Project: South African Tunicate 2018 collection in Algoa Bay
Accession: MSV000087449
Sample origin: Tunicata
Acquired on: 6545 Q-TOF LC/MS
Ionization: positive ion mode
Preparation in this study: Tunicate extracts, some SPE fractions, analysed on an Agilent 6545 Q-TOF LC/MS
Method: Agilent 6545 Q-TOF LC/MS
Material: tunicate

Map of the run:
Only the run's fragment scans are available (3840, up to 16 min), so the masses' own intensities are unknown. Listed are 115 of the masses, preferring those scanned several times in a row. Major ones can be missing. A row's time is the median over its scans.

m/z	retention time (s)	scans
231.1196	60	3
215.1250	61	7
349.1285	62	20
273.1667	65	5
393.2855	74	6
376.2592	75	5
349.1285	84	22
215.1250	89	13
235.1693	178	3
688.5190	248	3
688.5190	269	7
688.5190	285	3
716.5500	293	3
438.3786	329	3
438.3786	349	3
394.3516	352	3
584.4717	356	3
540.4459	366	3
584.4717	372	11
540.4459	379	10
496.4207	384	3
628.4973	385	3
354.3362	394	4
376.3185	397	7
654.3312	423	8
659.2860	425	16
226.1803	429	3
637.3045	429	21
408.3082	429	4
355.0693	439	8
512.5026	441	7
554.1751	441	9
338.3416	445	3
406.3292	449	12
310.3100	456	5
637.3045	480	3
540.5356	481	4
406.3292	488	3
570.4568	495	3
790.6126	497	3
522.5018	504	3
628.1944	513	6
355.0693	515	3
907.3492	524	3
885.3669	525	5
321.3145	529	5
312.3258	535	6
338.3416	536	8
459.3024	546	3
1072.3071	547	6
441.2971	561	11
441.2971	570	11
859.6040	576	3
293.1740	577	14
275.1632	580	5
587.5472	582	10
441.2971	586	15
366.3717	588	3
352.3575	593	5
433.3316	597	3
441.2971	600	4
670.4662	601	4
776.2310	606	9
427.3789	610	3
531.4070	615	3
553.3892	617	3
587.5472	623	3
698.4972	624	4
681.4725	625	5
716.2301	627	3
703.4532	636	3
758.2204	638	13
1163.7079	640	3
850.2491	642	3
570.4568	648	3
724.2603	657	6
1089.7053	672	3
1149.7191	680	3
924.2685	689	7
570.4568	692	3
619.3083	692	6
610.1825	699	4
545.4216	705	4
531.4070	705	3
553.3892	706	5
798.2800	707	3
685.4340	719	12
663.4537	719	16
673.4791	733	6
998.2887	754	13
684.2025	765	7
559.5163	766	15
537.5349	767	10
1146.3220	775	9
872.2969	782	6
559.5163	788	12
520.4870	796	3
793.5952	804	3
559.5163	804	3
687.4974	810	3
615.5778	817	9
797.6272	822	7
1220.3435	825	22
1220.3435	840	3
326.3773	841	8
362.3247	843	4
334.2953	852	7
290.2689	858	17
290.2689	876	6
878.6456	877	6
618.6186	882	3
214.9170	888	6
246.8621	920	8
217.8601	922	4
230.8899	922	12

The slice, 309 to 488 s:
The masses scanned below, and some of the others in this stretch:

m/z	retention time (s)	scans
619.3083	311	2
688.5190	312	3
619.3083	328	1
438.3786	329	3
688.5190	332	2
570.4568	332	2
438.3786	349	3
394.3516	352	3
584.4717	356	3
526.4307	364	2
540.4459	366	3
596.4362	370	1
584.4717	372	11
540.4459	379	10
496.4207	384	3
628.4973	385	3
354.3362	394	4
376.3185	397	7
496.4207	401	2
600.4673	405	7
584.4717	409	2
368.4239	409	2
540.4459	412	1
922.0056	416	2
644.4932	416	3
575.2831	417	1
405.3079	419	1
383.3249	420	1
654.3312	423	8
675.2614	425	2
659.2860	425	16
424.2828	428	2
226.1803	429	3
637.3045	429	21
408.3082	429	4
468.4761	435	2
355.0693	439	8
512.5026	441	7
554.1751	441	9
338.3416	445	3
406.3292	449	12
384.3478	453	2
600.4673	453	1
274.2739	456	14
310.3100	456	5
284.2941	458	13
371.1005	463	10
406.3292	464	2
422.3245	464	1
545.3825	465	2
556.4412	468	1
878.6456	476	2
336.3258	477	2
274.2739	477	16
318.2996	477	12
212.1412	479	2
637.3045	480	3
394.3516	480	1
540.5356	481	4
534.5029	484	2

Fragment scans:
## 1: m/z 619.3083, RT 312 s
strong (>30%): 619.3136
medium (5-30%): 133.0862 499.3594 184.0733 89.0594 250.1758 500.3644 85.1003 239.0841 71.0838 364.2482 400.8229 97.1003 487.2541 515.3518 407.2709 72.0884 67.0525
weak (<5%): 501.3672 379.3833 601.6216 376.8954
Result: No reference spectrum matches. Formula: undetermined. Fragments with one fitting formula: 133.0862 C6H13O3+, 97.1003 C7H13+, 89.0594 C4H9O2+, 85.1003 C6H13+. Often a marker: 133.0862 (polyethylene glycol unit), 89.0594 (polyethylene glycol unit); isomers are possible.

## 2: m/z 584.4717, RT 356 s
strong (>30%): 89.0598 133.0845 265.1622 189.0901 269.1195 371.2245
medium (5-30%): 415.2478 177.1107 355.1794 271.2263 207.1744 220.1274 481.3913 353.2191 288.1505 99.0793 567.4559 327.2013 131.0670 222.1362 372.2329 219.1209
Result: Ion formula probably C30H66NO9+.

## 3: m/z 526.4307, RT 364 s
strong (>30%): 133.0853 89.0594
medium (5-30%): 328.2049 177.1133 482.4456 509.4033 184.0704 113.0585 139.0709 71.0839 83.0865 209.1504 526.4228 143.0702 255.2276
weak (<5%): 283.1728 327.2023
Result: Ion formula probably C27H60NO8+. (p = 0.55).
Peak formulas, by exact mass:
  143.0702 C7H11O3+
  509.4033 C27H57O8+ loss of NH3

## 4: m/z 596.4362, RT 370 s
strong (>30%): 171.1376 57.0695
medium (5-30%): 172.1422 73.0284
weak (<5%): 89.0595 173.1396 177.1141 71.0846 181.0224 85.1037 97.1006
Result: Likely formula C30H58O10 ([M+NH4]+, ion C30H62NO10+). (p = 0.94).
Possible structures for C30H58O10 [M+NH4]+ (probability):
  0.31 CCCCC(CC)C(=O)OCCOCCOCCOCCOCCOCCOCCOC(=O)C(CC)CCCC
  0.69 other
Peak formulas, by exact mass:
  57.0695 C4H9+
  73.0284 C3H5O2+
  89.0595 C4H9O2+
  171.1376 C10H19O2+

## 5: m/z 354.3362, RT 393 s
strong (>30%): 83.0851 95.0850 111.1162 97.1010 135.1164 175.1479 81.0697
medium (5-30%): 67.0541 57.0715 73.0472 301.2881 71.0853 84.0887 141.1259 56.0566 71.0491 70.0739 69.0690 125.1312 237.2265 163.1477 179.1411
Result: Composition C22H44NO2+; not identified further. (p = 1.00).
Peak formulas, by exact mass:
  67.0541 C5H7+
  69.0690 C5H9+
  71.0491 C4H7O+
  71.0853 C5H11+
  81.0697 C6H9+
  83.0851 C6H11+
  95.0850 C7H11+
  97.1010 C7H13+
  111.1162 C8H15+
  135.1164 C10H15+
  163.1477 C12H19+
  175.1479 C13H19+
  301.2881 C22H37+ loss of 2 H2O + NH3

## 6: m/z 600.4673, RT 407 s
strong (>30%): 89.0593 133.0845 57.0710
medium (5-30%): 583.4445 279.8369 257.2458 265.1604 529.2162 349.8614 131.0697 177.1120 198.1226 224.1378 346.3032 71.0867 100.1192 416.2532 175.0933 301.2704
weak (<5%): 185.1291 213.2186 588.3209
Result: [M+NH4]+ of C30H62O10; a weak lead is Polidocanol, CCCCCCCCCCCCOCCOCCOCCOCCOCCOCCOCCOCCOCCO or something close to it.

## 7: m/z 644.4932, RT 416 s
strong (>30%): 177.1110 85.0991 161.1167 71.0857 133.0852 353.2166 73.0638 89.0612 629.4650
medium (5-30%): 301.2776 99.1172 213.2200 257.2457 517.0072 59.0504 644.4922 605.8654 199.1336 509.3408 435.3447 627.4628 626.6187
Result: Composition C32H70NO11+; not identified further.

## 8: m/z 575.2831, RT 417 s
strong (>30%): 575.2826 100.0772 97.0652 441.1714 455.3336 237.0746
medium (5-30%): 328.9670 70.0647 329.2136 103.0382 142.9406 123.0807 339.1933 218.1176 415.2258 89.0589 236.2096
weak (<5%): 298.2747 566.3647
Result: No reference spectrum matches. Formula: undetermined. Fragments with one fitting formula: 123.0807 C8H11O+, 103.0382 C4H7O3+, 97.0652 C6H9O+, 89.0589 C4H9O2+, 70.0647 C4H8N+. Often a marker: 70.0647 (proline immonium); isomers are possible.

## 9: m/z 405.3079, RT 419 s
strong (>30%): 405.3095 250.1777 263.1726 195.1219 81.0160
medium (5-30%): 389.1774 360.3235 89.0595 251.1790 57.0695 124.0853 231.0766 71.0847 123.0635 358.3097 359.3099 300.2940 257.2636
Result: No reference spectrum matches. Formula: undetermined. Fragments with one fitting formula: 89.0595 C4H9O2+, 71.0847 C5H11+, 57.0695 C4H9+. Often a marker: 89.0595 (polyethylene glycol unit); isomers are possible.

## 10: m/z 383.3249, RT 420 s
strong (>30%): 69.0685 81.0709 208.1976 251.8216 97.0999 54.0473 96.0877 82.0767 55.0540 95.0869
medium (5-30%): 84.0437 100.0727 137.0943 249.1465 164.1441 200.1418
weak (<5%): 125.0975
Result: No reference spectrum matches. Formula: undetermined. Fragments with one fitting formula: 164.1441 C11H18N+, 84.0437 C4H6NO+, 55.0540 C4H7+. Often a marker: 84.0437 (glutamate or glutamine fragment); isomers are possible.

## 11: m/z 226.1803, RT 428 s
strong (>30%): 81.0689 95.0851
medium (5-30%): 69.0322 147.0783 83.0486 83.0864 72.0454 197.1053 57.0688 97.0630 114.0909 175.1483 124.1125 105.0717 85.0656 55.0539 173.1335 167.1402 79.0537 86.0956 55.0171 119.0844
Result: Composition C13H24NO2+; not identified further. (p = 0.97).
Peak formulas, by exact mass:
  55.0171 C3H3O+ loss of C10H21NO
  55.0539 C4H7+ loss of C9H17NO2
  79.0537 C6H7+ loss of C7H17NO2
  81.0689 C6H9+ loss of C7H15NO2
  83.0486 C5H7O+ loss of C8H17NO
  83.0864 C6H11+ loss of C7H13NO2
  85.0656 C5H9O+ loss of C8H15NO
  86.0956 C5H12N+ loss of C8H12O2
  95.0851 C7H11+ loss of C6H13NO2
  114.0909 C6H12NO+ loss of C7H12O
  124.1125 C8H14N+ loss of C5H10O2

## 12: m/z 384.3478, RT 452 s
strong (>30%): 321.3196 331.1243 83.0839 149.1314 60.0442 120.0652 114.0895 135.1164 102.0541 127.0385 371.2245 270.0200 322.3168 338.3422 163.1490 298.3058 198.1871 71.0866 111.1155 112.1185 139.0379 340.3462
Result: Ion formula probably C23H46NO3+. Much of the strong signal is not assigned to this ion.

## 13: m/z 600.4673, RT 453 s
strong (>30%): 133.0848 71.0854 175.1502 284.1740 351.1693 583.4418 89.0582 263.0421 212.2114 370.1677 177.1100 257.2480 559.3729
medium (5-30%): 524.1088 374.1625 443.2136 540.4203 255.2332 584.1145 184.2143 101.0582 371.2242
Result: Composition C30H66NO10+; not identified further.

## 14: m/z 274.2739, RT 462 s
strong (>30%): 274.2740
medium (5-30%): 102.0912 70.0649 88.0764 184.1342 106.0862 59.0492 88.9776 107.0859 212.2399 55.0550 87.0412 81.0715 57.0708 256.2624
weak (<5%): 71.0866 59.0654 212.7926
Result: [M+H]+ of C16H35NO2. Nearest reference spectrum Lauryldiethanolamine, CCCCCCCCCCCCN(CCO)CCO; the fit is partial, so an isomer is as likely. Branching and double-bond position are not determined by this spectrum.
Peak formulas, by exact mass:
  57.0708 C4H9+
  70.0649 C4H8N+
  88.0764 C4H10NO+ loss of C12H26O
  102.0912 C5H12NO+ loss of C11H24O
  106.0862 C4H12NO2+ loss of C12H24
  256.2624 C16H34NO+ loss of H2O
  274.2740 precursor

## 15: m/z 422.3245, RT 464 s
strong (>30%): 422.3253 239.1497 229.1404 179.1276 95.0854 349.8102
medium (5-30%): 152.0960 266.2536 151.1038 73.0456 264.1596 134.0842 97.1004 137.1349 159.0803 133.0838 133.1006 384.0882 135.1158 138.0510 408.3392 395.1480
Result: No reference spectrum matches. Formula: undetermined. Fragments with one fitting formula: 133.1006 C10H13+, 97.1004 C7H13+, 95.0854 C7H11+.

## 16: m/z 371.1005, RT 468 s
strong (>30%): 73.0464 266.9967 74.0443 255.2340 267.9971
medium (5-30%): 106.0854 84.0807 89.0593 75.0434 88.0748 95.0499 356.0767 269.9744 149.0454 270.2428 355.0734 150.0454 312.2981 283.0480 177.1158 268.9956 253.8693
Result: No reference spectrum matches. Formula: undetermined. Fragments with one fitting formula: 106.0854 C4H12NO2+, 95.0499 C6H7O+, 89.0593 C4H9O2+, 88.0748 C4H10NO+, 84.0807 C5H10N+, 75.0434 C3H7O2+. Often a marker: 89.0593 (polyethylene glycol unit), 84.0807 (lysine or pipecolate immonium); isomers are possible.

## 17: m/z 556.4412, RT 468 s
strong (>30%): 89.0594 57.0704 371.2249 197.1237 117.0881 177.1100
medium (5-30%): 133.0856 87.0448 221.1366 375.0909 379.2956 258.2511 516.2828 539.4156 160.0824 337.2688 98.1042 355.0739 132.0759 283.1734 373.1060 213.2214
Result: Likely formula C28H58O9 ([M+NH4]+, ion C28H62NO9+).

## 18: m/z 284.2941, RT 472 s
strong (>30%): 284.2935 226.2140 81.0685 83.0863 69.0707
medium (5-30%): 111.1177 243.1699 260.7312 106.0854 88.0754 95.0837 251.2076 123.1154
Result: Likely formula C18H37NO ([M+H]+, ion C18H38NO+).

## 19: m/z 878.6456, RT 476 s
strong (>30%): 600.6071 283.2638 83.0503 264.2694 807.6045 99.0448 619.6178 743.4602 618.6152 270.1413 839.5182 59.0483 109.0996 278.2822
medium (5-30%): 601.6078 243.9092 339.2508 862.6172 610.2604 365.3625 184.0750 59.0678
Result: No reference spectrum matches. Formula: undetermined. Fragments with one fitting formula: 99.0448 C5H7O2+, 59.0483 C3H7O+.

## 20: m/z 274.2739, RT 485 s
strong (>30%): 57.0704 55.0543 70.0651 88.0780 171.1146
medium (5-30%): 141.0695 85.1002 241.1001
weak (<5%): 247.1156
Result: Composition C16H36NO2+; not identified further. (p = 0.99).
Possible structures (probability):
  0.21 Lauryldiethanolamine, CCCCCCCCCCCCN(CCO)CCO as [M+H]+
  0.05 2-[2-ethyldecyl(2-hydroxyethyl)amino]ethanol, CCCCCCCCC(CC)CN(CCO)CCO as [M+H]+
  0.04 Palmitic acid, CCCCCCCCCCCCCCCC(=O)O as [M+NH4]+
  0.70 other
Peak formulas, by exact mass:
  55.0543 C4H7+
  57.0704 C4H9+
  70.0651 C4H8N+
  85.1002 C6H13+ loss of C10H23NO2

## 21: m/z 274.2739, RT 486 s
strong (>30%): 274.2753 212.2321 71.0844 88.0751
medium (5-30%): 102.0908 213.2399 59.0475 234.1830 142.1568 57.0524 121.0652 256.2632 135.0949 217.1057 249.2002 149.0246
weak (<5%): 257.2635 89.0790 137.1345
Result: Composition C16H36NO2+; not identified further.

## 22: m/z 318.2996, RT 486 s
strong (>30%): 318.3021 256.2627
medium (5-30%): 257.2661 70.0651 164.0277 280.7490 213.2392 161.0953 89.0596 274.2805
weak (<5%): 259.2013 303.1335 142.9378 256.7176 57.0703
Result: Likely formula C18H39NO3 ([M+H]+, ion C18H40NO3+). (p = 0.72).
Possible structures (probability):
  0.10 N,N-bis(3-hydroxypropyl)dodecan-1-amine oxide, CCCCCCCCCCCC[N+]([O-])(CCCO)CCCO as [M+H]+
  0.05 dodecyl-tris(2-hydroxyethyl)azanium, CCCCCCCCCCCC[N+](CCO)(CCO)CCO as [M]+
  0.85 other
Peak formulas, by exact mass:
  70.0651 C4H8N+
  256.2627 C16H34NO+ loss of C2H6O2
  318.3021 precursor

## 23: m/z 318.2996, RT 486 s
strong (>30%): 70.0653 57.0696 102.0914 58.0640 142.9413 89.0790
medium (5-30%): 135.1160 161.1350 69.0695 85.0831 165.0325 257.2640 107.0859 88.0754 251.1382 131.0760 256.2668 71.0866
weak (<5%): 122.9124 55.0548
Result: Composition C18H40NO3+; not identified further. (p = 0.91).
Peak formulas, by exact mass:
  57.0696 C4H9+
  69.0695 C5H9+
  70.0653 C4H8N+
  88.0754 C4H10NO+
  102.0914 C5H12NO+
  107.0859 C8H11+
  135.1160 C10H15+

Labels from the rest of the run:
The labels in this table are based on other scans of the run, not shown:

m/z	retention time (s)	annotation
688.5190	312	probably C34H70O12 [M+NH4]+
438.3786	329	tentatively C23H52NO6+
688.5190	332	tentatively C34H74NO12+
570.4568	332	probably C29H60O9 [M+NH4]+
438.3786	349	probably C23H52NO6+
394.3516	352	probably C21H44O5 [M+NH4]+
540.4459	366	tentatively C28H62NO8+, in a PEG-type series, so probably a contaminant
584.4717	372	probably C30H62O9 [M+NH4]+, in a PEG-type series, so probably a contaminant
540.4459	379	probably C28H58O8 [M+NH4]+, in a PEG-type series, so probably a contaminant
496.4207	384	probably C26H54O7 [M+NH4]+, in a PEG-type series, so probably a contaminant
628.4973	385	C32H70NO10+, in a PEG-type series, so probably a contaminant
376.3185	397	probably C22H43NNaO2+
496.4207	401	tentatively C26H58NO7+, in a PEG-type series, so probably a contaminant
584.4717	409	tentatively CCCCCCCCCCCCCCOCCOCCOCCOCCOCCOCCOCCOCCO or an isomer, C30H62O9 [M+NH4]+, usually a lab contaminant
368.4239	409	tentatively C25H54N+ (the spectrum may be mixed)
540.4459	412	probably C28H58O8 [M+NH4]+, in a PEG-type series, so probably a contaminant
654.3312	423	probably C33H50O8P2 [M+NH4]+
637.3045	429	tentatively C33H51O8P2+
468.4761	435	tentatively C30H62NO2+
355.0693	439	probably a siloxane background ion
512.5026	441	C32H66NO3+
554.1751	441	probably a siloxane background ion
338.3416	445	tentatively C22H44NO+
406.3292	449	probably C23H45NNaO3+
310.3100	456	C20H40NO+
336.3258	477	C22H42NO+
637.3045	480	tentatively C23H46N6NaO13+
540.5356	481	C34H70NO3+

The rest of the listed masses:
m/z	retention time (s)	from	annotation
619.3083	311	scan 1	unlabelled
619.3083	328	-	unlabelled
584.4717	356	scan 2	tentatively C30H66NO9+, in a PEG-type series, so probably a contaminant
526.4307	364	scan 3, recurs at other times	tentatively C27H60NO8+ (perhaps background, or a peak's tail)
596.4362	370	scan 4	probably C30H58O10 [M+NH4]+
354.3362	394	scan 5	C22H44NO2+
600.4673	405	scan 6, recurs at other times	tentatively Polidocanol or an isomer, C30H62O10 [M+NH4]+, usually a lab contaminant (perhaps background, or a peak's tail)
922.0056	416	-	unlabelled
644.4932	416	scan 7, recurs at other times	probably C32H70NO11+ (perhaps background, or a peak's tail)
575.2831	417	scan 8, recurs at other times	unlabelled (perhaps background, or a peak's tail)
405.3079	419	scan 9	unlabelled
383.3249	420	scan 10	unlabelled
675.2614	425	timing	probably [M+K]+ of the molecule that gives 654.3312 (C33H50O8P2)
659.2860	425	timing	probably [M+Na]+ of the molecule that gives 654.3312 (C33H50O8P2)
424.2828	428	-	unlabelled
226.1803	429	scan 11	C13H24NO2+
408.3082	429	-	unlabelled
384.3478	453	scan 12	tentatively C23H46NO3+ (the spectrum may be mixed)
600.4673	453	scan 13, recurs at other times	probably C30H66NO10+ (perhaps background, or a peak's tail)
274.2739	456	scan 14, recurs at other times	tentatively Lauryldiethanolamine or an isomer, C16H35NO2 [M+H]+, usually a lab contaminant (perhaps background, or a peak's tail)
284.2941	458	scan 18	probably C18H37NO [M+H]+
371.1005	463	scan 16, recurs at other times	unlabelled (perhaps background, or a peak's tail)
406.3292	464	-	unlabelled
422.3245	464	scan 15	unlabelled
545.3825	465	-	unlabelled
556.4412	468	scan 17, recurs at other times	probably C28H58O9 [M+NH4]+ (perhaps background, or a peak's tail)
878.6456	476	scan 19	unlabelled
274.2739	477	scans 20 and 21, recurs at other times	C16H36NO2+ (perhaps background, or a peak's tail)
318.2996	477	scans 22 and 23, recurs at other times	probably C18H39NO3 [M+H]+ (perhaps background, or a peak's tail)
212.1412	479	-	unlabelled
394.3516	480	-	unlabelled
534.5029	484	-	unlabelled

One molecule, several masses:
- At 423 s, 3 masses probably come from one molecule, C33H50O8P2: 654.3312 [M+NH4]+, 659.2860 [M+Na]+ and 675.2614 [M+K]+.